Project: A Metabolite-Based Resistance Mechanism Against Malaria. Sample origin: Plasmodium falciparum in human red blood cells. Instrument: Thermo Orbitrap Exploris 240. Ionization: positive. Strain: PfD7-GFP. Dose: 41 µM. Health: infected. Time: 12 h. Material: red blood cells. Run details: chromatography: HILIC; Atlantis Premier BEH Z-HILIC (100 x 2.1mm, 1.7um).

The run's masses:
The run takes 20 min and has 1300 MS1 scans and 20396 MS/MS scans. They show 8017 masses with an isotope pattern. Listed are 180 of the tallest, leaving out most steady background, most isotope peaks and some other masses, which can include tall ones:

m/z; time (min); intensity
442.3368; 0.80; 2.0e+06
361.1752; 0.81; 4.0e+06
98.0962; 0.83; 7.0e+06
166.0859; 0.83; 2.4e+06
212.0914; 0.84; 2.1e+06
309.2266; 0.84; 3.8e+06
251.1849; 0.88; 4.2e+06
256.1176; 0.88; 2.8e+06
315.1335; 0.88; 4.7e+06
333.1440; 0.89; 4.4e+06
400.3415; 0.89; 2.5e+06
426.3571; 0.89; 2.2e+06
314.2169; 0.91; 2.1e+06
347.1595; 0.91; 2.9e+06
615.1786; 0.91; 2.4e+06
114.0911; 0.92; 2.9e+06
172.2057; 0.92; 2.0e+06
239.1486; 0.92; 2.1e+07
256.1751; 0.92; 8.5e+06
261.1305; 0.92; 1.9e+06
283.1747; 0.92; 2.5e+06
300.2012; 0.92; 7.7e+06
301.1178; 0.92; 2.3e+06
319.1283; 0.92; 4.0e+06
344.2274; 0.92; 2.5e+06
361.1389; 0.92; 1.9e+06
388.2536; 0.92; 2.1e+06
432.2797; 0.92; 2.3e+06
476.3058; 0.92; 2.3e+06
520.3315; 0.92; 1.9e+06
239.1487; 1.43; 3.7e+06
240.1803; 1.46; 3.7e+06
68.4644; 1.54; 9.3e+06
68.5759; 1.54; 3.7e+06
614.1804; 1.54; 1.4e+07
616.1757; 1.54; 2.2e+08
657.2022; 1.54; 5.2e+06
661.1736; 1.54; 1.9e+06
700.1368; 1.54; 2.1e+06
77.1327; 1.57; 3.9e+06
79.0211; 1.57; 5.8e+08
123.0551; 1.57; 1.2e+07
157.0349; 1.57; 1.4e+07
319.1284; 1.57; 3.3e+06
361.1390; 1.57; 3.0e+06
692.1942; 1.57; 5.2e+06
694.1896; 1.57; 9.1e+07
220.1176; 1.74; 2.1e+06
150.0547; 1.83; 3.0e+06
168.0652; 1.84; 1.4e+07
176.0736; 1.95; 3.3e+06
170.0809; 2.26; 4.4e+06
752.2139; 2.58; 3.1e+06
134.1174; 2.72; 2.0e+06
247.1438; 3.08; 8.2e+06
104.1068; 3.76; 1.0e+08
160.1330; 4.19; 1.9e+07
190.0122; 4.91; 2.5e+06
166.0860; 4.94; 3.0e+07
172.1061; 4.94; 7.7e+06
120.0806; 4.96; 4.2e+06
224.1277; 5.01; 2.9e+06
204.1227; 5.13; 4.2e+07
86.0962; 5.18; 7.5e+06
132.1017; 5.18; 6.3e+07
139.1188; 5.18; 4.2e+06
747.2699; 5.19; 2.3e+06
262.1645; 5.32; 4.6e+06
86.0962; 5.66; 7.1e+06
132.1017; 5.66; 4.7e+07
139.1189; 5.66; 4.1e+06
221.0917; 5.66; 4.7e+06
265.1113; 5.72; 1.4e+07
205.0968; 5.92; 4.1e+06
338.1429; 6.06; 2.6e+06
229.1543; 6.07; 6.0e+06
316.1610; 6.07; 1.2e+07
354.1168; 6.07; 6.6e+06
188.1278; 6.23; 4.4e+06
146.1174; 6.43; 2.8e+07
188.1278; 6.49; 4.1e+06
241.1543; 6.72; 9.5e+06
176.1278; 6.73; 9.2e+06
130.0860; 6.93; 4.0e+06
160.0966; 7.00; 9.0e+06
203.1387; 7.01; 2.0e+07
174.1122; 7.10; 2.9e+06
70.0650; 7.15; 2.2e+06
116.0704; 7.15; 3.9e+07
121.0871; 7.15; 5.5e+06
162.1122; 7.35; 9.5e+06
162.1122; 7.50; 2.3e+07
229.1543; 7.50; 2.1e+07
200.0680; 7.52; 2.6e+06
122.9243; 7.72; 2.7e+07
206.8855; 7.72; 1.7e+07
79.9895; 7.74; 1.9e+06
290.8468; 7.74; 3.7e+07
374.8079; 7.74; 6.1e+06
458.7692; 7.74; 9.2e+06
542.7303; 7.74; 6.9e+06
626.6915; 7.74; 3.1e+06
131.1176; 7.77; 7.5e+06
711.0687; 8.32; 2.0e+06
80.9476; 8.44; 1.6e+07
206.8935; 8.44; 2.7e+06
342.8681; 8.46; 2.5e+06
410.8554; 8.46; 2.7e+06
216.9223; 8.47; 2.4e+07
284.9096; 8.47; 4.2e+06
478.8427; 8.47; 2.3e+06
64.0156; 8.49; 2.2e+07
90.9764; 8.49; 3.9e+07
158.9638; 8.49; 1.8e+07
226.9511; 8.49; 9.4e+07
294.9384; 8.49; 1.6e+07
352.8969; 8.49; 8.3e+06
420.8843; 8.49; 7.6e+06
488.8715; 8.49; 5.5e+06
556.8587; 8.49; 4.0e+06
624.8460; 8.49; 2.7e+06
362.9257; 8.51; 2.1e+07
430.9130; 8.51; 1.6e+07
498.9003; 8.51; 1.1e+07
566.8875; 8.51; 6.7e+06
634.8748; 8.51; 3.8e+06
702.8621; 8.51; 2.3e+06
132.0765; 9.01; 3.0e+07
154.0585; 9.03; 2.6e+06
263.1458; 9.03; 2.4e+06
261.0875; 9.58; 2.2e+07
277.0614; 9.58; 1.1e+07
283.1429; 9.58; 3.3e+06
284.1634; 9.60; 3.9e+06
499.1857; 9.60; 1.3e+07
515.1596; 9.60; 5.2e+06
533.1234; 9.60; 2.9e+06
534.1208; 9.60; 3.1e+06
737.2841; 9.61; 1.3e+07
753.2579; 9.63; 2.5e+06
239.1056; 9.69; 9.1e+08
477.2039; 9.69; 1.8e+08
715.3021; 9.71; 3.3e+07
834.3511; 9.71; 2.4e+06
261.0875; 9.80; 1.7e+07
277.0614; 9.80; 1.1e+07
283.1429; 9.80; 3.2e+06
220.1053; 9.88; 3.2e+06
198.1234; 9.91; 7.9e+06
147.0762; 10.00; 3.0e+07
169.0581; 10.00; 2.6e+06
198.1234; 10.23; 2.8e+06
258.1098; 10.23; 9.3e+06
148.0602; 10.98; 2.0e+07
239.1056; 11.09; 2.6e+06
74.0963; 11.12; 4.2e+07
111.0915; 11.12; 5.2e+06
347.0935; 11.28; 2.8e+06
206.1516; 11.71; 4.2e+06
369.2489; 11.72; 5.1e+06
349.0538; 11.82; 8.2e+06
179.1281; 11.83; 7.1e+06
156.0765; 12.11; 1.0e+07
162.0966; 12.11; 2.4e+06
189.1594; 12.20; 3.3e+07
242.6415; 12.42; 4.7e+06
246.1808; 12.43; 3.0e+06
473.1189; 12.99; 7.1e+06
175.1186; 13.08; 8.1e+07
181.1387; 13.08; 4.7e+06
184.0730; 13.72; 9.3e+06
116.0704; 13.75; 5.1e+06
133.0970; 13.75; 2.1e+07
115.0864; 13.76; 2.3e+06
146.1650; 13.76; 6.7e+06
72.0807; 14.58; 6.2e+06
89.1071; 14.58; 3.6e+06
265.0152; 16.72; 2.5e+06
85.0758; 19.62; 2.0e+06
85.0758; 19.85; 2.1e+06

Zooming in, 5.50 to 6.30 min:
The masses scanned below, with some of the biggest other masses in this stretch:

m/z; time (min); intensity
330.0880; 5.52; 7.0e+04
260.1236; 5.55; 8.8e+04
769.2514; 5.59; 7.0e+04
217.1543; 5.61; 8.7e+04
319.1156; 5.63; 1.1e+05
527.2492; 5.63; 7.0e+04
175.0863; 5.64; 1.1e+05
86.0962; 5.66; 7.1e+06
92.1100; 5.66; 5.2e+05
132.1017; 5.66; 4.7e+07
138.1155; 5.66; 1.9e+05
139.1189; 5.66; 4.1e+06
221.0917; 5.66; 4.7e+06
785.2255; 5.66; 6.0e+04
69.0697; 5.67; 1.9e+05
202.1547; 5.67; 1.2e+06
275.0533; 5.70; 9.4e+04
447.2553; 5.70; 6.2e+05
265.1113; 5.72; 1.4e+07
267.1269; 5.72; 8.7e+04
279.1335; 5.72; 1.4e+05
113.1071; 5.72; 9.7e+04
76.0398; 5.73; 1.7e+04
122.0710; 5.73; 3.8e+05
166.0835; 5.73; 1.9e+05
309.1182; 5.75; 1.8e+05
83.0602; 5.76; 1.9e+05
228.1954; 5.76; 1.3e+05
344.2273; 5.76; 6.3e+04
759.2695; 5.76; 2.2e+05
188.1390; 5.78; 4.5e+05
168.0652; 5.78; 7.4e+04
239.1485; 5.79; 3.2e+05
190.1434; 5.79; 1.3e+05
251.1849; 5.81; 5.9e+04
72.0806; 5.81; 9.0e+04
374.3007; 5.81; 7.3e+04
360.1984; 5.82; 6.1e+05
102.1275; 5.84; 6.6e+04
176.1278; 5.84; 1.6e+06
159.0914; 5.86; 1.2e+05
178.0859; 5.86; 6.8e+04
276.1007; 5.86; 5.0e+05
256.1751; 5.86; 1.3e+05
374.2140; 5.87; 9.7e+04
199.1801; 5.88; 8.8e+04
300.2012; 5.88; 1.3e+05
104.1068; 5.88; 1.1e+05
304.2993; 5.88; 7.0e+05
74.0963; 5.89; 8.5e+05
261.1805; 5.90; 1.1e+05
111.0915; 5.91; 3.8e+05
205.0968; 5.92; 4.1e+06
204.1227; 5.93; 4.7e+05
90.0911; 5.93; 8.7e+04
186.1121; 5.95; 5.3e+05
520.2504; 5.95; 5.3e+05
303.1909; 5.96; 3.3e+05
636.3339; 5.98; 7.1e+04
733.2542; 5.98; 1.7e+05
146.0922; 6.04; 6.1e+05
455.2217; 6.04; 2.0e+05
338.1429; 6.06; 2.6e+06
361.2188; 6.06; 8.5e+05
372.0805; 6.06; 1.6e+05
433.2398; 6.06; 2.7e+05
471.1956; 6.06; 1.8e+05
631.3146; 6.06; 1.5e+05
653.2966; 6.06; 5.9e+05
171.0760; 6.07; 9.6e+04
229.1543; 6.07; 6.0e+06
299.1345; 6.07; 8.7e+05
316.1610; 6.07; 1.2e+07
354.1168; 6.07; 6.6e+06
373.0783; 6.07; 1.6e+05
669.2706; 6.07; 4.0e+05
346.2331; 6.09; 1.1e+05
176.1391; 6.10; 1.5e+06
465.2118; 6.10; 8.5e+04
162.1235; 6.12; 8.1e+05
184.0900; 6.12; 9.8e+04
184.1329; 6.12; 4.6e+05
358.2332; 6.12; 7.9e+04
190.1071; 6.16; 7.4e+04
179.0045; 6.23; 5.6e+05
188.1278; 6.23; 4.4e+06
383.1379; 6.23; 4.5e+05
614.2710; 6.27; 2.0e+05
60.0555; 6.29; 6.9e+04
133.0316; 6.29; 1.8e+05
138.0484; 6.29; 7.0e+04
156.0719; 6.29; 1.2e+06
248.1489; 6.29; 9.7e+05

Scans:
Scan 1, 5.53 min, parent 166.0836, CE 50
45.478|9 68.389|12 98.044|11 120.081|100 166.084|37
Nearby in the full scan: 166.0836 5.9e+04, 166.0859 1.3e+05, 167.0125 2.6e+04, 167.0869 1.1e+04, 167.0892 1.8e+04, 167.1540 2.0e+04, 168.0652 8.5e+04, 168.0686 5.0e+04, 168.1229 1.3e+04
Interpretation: The ion is C7H13NNaO2+. This ion alone may not settle the call.

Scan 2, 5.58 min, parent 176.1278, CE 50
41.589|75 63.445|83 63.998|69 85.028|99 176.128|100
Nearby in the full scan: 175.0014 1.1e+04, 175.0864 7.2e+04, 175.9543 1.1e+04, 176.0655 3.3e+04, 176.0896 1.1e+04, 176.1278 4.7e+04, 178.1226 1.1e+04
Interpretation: The ion is C8H18NO3+. This scan alone may not settle the call. Much of the strong signal is not assigned to this ion. The spectrum may be mixed.

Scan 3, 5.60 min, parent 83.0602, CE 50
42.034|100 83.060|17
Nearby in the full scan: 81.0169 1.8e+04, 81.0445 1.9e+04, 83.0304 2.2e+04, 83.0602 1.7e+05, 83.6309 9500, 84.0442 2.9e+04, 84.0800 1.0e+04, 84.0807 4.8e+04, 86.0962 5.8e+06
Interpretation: The ion is C4H7N2+. This scan alone may not settle the call. Confidence 0.98.
Annotated peaks:
  42.034 = C2H4N+ (C2H3N lost)
  83.060 = C4H7N2+ (precursor)

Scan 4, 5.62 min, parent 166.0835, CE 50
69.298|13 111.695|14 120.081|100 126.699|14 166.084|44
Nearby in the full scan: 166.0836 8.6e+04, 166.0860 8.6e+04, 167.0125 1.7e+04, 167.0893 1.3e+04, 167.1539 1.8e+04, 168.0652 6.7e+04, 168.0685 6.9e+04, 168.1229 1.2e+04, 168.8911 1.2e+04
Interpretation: The ion is C7H13NNaO2+. This ion alone may not settle the call.

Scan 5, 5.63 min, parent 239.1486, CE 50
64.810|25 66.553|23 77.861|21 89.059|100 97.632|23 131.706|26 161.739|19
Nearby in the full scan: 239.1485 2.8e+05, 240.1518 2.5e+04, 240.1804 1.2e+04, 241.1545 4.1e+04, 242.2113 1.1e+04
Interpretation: The ion is C10H23O6+. This scan alone may not settle the call. Much of the strong signal is not assigned to this ion.

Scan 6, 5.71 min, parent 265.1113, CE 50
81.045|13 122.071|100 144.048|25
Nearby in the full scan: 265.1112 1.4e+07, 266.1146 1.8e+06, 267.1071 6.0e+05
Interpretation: The ion is C12H17N4OS+. Confidence 1.00. Class: Diazines.
Annotated peaks:
  81.045 = C4H5N2+
  122.071 = C6H8N3+
  144.048 = C6H10NOS+

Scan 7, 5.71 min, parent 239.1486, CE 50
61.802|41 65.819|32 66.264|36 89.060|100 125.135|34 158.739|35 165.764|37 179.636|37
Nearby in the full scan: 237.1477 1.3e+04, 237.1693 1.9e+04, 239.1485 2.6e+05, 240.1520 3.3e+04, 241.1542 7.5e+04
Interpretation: The ion is C10H23O6+. This scan alone may not settle the call. Much of the strong signal is not assigned to this ion.

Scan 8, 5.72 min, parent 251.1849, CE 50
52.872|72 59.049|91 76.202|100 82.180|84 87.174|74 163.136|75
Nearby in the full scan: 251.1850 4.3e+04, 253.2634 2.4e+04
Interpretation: Best ion formula, uncertain: C12H27O5+. This scan alone may not settle the call. Much of the strong signal is not assigned to this ion.

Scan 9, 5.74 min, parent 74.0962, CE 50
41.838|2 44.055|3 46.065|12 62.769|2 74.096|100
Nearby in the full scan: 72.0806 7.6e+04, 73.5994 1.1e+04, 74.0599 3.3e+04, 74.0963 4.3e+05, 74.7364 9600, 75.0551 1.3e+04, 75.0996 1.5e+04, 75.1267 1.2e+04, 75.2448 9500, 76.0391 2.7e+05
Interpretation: The ion is C4H12N+. Confidence 0.98. Class: Organonitrogen compounds. This scan alone may not settle the call.
Annotated peaks:
  46.065 = C2H8N+ (C2H4 lost)
  74.096 = C4H12N+ (precursor)

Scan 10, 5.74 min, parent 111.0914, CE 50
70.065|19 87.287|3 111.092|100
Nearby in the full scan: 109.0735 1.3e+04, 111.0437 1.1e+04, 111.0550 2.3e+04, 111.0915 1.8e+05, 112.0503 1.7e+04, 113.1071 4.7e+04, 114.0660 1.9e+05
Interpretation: The ion is C6H11N2+. This scan alone may not settle the call. Confidence 0.97.
Annotated peaks:
  70.065 = C4H8N+ (C2H3N lost)
  111.092 = C6H11N2+ (precursor)

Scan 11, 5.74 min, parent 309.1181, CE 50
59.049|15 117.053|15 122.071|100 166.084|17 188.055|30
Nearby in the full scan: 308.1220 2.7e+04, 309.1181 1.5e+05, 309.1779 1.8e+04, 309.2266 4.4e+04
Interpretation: Formula: undetermined. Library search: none.

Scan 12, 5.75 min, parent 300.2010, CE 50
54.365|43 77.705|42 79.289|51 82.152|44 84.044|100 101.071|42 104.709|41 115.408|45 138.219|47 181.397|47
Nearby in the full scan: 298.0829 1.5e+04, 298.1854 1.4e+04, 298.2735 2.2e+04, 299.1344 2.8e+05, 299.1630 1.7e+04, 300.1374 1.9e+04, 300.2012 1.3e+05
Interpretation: The ion is C12H30NO7+. This scan alone may not settle the call. Much of the strong signal is not assigned to this ion.

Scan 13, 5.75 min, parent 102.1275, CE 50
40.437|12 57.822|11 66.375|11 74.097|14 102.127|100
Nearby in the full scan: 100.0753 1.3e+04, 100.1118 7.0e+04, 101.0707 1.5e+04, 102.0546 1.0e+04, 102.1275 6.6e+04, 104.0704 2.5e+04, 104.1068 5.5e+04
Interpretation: The ion is C6H16N+. This scan alone may not settle the call.

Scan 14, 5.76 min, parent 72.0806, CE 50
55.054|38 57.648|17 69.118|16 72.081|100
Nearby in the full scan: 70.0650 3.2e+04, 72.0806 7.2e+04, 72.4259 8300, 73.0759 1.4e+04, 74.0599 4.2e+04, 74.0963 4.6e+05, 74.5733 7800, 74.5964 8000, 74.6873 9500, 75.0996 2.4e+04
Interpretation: The ion is C4H10N+. This scan alone may not settle the call. Confidence 0.98.
Annotated peaks:
  55.054 = C4H7+ (NH3 lost)
  72.081 = C4H10N+ (precursor)

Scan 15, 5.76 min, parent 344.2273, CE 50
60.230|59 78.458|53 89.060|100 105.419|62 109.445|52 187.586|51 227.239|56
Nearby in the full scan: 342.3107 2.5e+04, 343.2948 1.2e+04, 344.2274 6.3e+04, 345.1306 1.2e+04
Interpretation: Best ion formula, uncertain: C14H34NO8+. This scan alone may not settle the call. Much of the strong signal is not assigned to this ion.

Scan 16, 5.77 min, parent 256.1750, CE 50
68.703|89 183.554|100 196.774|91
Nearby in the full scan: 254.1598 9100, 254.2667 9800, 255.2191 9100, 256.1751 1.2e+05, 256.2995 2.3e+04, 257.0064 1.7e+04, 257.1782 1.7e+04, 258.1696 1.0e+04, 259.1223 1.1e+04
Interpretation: The ion is C10H26NO6+. This ion alone may not settle the call. Much of the strong signal is not assigned to this ion.

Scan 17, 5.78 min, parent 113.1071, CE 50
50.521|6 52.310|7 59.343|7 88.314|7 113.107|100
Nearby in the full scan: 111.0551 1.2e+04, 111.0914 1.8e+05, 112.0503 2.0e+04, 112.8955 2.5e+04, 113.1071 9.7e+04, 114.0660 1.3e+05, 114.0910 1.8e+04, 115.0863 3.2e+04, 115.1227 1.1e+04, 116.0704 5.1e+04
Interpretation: The ion is C6H13N2+. This scan alone may not settle the call.

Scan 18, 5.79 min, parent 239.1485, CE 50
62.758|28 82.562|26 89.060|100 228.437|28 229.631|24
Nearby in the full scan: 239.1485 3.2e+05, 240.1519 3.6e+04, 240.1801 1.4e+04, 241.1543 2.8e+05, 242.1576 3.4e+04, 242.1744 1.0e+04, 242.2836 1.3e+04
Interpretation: The ion is C10H23O6+. This scan alone may not settle the call. Much of the strong signal is not assigned to this ion.

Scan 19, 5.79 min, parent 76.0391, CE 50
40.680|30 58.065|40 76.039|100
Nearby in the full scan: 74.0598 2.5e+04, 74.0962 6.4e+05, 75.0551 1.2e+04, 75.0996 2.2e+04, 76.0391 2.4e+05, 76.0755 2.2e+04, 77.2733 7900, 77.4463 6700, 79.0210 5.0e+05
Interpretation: The ion is C2H6NO2+. This scan alone may not settle the call.

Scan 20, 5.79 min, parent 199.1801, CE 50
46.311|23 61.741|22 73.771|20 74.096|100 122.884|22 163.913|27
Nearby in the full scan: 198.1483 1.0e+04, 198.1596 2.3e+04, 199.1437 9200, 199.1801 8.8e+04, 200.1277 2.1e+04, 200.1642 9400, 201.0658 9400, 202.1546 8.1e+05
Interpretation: C11H23N2O+; most likely C11H22N2O as [M+H]+. No structure assigned. Much of the strong signal is not assigned to this ion.

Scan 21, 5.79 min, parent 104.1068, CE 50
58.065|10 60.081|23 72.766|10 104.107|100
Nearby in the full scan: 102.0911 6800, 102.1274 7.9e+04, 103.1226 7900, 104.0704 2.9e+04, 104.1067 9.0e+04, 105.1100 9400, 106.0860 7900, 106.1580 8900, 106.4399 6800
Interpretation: Best structure, with high confidence: Choline, C[N+](C)(C)CCO (C5H14NO, [M]+). Confidence 0.93. Class: Organonitrogen compounds.
Candidates for C5H14NO [M]+, with the chance of each:
  Choline, C[N+](C)(C)CCO: 93%
  other: 7%
Annotated peaks:
  58.065 = C3H8N+ dimethyliminium
  60.081 = C3H10N+ protonated trimethylamine
  104.107 = C5H14NO+ (precursor)

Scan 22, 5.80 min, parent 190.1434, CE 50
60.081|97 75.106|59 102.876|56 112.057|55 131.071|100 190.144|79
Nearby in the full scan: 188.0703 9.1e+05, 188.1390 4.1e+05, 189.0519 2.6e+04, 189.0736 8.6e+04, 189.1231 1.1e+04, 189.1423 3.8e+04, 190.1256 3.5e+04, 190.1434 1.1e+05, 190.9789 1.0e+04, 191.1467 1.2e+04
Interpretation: Best ion formula, uncertain: C9H20NO3+. Confidence 0.89.
Annotated peaks:
  60.081 = C3H10N+
  131.071 = C6H11O3+ (C3H9N lost)
  190.144 = C9H20NO3+ (precursor)

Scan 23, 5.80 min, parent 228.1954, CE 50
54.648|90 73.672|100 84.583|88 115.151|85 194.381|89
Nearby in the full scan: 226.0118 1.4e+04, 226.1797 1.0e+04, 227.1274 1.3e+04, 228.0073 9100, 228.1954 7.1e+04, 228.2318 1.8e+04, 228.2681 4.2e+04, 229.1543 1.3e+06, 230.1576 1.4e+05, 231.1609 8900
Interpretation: The ion is C13H26NO2+. This scan alone may not settle the call. Much of the strong signal is not assigned to this ion.

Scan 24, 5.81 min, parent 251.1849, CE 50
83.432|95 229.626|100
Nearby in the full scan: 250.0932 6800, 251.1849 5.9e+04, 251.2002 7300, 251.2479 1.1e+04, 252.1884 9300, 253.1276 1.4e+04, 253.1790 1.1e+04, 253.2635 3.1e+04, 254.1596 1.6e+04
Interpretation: Best ion formula, uncertain: C12H27O5+. This scan alone may not settle the call. Much of the strong signal is not assigned to this ion.

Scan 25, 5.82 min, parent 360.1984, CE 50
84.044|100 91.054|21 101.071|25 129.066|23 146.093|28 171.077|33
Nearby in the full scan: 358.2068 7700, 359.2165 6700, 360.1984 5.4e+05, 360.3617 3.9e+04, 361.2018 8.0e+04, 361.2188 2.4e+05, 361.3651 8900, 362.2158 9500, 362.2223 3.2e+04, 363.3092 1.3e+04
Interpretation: Formula: undetermined. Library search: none.

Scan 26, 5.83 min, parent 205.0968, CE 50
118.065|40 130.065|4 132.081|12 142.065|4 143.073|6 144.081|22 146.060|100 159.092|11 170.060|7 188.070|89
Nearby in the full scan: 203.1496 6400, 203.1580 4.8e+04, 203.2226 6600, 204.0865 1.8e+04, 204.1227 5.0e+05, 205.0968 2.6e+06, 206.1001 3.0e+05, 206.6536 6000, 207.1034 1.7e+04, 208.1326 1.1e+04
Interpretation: [M+H]+, C11H12N2O2, NC(Cc1c[nH]c2ccccc12)C(=O)O, Tryptophan [level 2] No standard was run, so an isomer is possible. Class: Organoheterocyclic compounds / Indoles and derivatives.
Annotated peaks:
  118.065 = C8H8N+ (*c1c[nH]c2ccccc12)
  130.065 = C9H8N+ indolylmethyl (quinolinium)
  132.081 = C9H10N+ (*Cc1c[nH]c2ccccc12)
  142.065 = C10H8N+ (CH5NO2 lost)
  144.081 = C10H10N+ (CH3NO2 lost)
  146.060 = C9H8NO+ (C2H5NO lost)
  159.092 = C10H11N2+ tryptophan immonium
  170.060 = C11H8NO+ (H2O + NH3 lost)
  188.070 = C11H10NO2+ (NH3 lost)

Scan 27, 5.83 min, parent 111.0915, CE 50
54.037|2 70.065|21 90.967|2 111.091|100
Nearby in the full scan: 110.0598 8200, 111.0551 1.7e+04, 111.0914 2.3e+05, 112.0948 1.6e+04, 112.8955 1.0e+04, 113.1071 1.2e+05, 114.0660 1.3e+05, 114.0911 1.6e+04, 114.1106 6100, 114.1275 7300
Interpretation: The ion is C6H11N2+. Confidence 0.99.
Annotated peaks:
  70.065 = C4H8N+ (C2H3N lost)
  111.091 = C6H11N2+ (precursor)

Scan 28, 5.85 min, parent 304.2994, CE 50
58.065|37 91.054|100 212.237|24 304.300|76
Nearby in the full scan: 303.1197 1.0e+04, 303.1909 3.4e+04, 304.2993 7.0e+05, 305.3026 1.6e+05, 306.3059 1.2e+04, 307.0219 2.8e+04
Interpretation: The ion is C21H38N+. Confidence 1.00. Class: Benzene and substituted derivatives.
Annotated peaks:
  58.065 = C3H8N+
  91.054 = C7H7+
  212.237 = C14H30N+ (C7H8 lost)
  304.300 = C21H38N+ (precursor)

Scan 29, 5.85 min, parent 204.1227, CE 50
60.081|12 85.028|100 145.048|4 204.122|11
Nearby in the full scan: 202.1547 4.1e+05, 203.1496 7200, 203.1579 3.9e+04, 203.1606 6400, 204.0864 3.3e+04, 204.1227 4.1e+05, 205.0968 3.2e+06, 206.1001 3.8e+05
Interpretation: The ion is C9H18NO4+. Confidence 1.00. Class: Carboxylic acids and derivatives.
Annotated peaks:
  60.081 = C3H10N+
  85.028 = C4H5O2+
  204.122 = C9H18NO4+ (precursor)

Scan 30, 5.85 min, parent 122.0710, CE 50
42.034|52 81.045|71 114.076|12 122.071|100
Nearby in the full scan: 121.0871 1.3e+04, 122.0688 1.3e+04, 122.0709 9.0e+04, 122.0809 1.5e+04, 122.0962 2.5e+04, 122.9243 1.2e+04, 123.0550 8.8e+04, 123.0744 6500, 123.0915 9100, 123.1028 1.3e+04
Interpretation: Comes out with scan 6, which has this ion among its fragments, so it may be a piece formed before the scan. Without that clue: The ion is C6H8N3+. Confidence 1.00.
Annotated peaks:
  42.034 = C2H4N+ (C4H4N2 lost)
  81.045 = C4H5N2+ (C2H3N lost)
  122.071 = C6H8N3+ (precursor)

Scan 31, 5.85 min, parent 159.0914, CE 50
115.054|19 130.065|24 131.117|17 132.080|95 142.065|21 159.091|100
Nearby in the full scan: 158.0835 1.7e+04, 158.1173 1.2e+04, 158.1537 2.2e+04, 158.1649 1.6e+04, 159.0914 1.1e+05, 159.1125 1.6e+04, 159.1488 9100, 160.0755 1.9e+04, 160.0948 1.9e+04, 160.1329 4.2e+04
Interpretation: Appears at about the same time as scan 26, whose fragments include this mass, so it may be a piece formed before the scan. From this scan alone: C10H11N2+; most likely C10H10N2 as [M+H]+. No structure assigned. Confidence 0.93.
Candidates for C10H10N2 [M+H]+, with the chance of each:
  1,2,3,4-tetrahydropyrrolo[2,3-b]indole, c1ccc2c3c([nH]c2c1)NCC3: 25%
  1,5-Naphthalenediamine, Nc1cccc2c(N)cccc12: 7%
  other: 68%
Annotated peaks:
  115.054 = C9H7+ (CH4N2 lost)
  130.065 = C9H8N+ (CH3N lost)
  132.080 = C9H10N+ (HCN lost)
  142.065 = C10H8N+ (NH3 lost)
  159.091 = C10H11N2+ (precursor)

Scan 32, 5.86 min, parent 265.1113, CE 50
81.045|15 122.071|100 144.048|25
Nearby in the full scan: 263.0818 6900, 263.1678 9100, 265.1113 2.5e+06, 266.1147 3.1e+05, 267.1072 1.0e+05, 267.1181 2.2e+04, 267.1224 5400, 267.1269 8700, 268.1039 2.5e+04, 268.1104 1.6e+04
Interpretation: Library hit: Thiamine; C12H17N4OS; [M]+; Cc1ncc(C[n+]2csc(CCO)c2C)c(=N)[nH]1. (Diazines).
Annotated peaks:
  81.045 = C4H5N2+
  122.071 = C6H8N3+ (*Cc1cnc(C)[nH]c1=N)
  144.048 = C6H10NOS+

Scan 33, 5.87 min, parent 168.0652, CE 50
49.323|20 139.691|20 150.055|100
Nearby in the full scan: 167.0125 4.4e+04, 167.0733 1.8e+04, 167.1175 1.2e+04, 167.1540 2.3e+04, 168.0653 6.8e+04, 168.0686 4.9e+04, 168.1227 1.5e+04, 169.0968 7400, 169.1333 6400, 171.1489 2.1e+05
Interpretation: C8H10NO3+; most likely C8H9NO3 as [M+H]+. No structure assigned. This scan alone may not settle the call. Confidence 0.84. The spectrum may be mixed.
Candidates for C8H9NO3 [M+H]+, with the chance of each:
  5-oxo-3,6,7,8-tetrahydropyrrolizine-2-carboxylic acid, O=C(O)C1=CC2CCC(=O)N2C1: 7%
  4,5,6,7-tetrahydrofuro[3,2-b]pyridine-3-carboxylic acid, O=C(O)c1coc2c1NCCC2: 3%
  Pyridoxal, Cc1ncc(CO)c(C=O)c1O: 3%
  other: 87%
Annotated peaks:
  150.055 = C8H8NO2+ (H2O lost)

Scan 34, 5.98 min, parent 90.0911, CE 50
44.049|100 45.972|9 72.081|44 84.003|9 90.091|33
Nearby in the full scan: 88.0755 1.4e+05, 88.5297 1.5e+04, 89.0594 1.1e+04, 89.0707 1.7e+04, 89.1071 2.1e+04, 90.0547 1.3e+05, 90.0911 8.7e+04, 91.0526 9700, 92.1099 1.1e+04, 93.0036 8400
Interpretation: [M+H]+ of C4H11NO, probably Dimethylethanolamine, CN(C)CCO. Confidence 0.76. Class: Organonitrogen compounds. The spectrum may be mixed.
Candidates for C4H11NO [M+H]+, with the chance of each:
  Dimethylethanolamine, CN(C)CCO: 76%
  other: 24%
Annotated peaks:
  44.049 = C2H6N+ (C2H6O lost)
  72.081 = C4H10N+ (H2O lost)
  90.091 = C4H12NO+ (precursor)

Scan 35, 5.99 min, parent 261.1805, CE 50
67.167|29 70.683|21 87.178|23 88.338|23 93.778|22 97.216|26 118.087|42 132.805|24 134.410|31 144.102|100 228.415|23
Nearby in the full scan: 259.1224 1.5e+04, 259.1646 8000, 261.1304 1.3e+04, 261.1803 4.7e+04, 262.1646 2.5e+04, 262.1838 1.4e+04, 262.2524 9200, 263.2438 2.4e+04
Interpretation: The ion is C12H25N2O4+. Much of the strong signal is not assigned to this ion.

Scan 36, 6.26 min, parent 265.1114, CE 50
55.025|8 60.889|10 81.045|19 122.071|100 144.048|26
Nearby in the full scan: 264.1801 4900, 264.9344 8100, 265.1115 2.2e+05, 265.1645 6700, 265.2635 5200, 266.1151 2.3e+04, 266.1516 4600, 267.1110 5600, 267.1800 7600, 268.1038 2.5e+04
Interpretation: The ion is C12H17N4OS+. Confidence 1.00. Class: Diazines.
Annotated peaks:
  81.045 = C4H5N2+
  122.071 = C6H8N3+
  144.048 = C6H10NOS+

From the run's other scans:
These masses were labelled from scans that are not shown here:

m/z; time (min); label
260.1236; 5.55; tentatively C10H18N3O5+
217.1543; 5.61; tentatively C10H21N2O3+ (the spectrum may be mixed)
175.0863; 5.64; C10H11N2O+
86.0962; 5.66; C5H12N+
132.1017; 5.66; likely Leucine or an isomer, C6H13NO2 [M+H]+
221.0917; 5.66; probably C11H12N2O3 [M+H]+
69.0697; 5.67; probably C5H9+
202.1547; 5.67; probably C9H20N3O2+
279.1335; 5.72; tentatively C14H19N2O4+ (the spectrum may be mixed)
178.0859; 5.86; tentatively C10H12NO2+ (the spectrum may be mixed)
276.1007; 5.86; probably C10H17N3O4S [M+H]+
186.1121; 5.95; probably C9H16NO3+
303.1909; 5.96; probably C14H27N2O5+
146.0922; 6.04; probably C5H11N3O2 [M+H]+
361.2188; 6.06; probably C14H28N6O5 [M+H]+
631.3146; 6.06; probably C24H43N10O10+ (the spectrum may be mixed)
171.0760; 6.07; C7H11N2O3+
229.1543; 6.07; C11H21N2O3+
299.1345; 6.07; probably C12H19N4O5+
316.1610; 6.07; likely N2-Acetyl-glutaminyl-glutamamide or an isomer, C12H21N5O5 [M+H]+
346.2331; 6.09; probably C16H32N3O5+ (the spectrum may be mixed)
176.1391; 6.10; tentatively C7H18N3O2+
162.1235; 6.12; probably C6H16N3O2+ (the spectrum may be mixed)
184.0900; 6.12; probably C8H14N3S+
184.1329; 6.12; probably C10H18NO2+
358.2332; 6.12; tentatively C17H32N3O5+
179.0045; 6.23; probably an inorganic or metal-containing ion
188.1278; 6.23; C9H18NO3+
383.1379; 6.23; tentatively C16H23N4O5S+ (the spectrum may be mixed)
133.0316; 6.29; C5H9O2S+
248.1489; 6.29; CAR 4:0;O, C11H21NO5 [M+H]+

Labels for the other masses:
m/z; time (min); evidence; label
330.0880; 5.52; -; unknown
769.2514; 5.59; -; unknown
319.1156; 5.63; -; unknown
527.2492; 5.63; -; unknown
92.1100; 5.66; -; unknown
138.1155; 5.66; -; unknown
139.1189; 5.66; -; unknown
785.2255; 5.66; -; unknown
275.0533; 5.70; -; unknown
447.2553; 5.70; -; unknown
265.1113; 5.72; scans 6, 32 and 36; putatively Thiamine, C12H17N4OS [M]+
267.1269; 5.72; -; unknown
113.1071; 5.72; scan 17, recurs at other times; probably C6H13N2+ (perhaps background, or a peak's tail)
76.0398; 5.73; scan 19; probably C2H6NO2+
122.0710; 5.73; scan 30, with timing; C6H8N3+, probably an in-source fragment of the molecule that gives 265.1113 (putatively Thiamine)
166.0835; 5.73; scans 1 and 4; probably C7H13NNaO2+
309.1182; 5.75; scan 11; unknown
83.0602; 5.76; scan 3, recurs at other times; probably C4H7N2+ (perhaps background, or a peak's tail)
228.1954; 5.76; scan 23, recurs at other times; probably C13H26NO2+ (the spectrum may be mixed) (perhaps background, or a peak's tail)
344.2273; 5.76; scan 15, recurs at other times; tentatively C14H34NO8+ (the spectrum may be mixed) (perhaps background, or a peak's tail)
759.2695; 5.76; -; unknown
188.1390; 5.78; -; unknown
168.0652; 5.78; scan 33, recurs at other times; probably C8H9NO3 [M+H]+ (the spectrum may be mixed) (perhaps background, or a peak's tail)
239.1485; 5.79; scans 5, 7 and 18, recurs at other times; probably C10H23O6+ (the spectrum may be mixed) (perhaps background, or a peak's tail)
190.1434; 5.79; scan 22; tentatively C9H20NO3+
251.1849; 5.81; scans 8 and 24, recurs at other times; tentatively C12H27O5+ (the spectrum may be mixed) (perhaps background, or a peak's tail)
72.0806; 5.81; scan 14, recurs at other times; probably C4H10N+ (perhaps background, or a peak's tail)
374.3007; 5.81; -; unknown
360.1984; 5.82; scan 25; unknown
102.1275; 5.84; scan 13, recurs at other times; probably C6H16N+ (perhaps background, or a peak's tail)
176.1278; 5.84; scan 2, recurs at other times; probably C8H18NO3+ (the spectrum may be mixed) (perhaps background, or a peak's tail)
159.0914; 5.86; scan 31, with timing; C10H11N2+, probably an in-source fragment of the molecule that gives 205.0968 (putatively Tryptophan)
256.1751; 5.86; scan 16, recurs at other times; probably C10H26NO6+ (the spectrum may be mixed) (perhaps background, or a peak's tail)
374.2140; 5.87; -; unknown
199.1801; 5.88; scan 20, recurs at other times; probably C11H22N2O [M+H]+ (the spectrum may be mixed) (perhaps background, or a peak's tail)
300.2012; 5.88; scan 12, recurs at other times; probably C12H30NO7+ (the spectrum may be mixed) (perhaps background, or a peak's tail)
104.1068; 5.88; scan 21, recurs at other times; Choline, C5H14NO [M]+ (perhaps background, or a peak's tail)
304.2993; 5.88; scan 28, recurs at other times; C21H38N+ (perhaps background, or a peak's tail)
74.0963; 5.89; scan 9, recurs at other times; probably C4H12N+ (perhaps background, or a peak's tail)
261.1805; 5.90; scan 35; probably C12H25N2O4+ (the spectrum may be mixed)
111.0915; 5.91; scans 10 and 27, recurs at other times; probably C6H11N2+ (perhaps background, or a peak's tail)
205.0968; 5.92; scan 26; putatively Tryptophan, C11H12N2O2 [M+H]+
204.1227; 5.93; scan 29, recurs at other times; C9H18NO4+ (perhaps background, or a peak's tail)
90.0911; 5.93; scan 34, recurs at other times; likely Dimethylethanolamine, C4H11NO [M+H]+ (the spectrum may be mixed) (perhaps background, or a peak's tail)
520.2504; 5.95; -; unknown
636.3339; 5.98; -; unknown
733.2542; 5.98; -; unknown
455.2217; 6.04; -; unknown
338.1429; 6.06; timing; probably [M+Na]+ of the molecule that gives 316.1610 (likely N2-Acetyl-glutaminyl-glutamamide or an isomer)
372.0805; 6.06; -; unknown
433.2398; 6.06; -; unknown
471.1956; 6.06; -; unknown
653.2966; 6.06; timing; probably [2M+Na]+ of the molecule that gives 316.1610 (likely N2-Acetyl-glutaminyl-glutamamide or an isomer)
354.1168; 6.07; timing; probably [M+K]+ of the molecule that gives 316.1610 (likely N2-Acetyl-glutaminyl-glutamamide or an isomer)
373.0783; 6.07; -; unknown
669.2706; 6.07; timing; probably [2M+K]+ of the molecule that gives 316.1610 (likely N2-Acetyl-glutaminyl-glutamamide or an isomer)
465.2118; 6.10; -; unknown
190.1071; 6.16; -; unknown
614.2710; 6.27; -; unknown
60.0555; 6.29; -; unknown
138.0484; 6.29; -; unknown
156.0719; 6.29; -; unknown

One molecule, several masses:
- At 5.72 min, 2 masses probably come from one molecule, putatively Thiamine (C12H17N4OS): 265.1113 [M]+ and 122.0710 fragment.
- At 5.92 min, 2 masses probably come from one molecule, putatively Tryptophan (C11H12N2O2): 205.0968 [M+H]+ and 159.0914 fragment.
- At 6.07 min, 5 masses probably come from one molecule, likely N2-Acetyl-glutaminyl-glutamamide or an isomer (C12H21N5O5): 316.1610 [M+H]+, 338.1429 [M+Na]+, 354.1168 [M+K]+, 653.2966 [2M+Na]+ and 669.2706 [2M+K]+.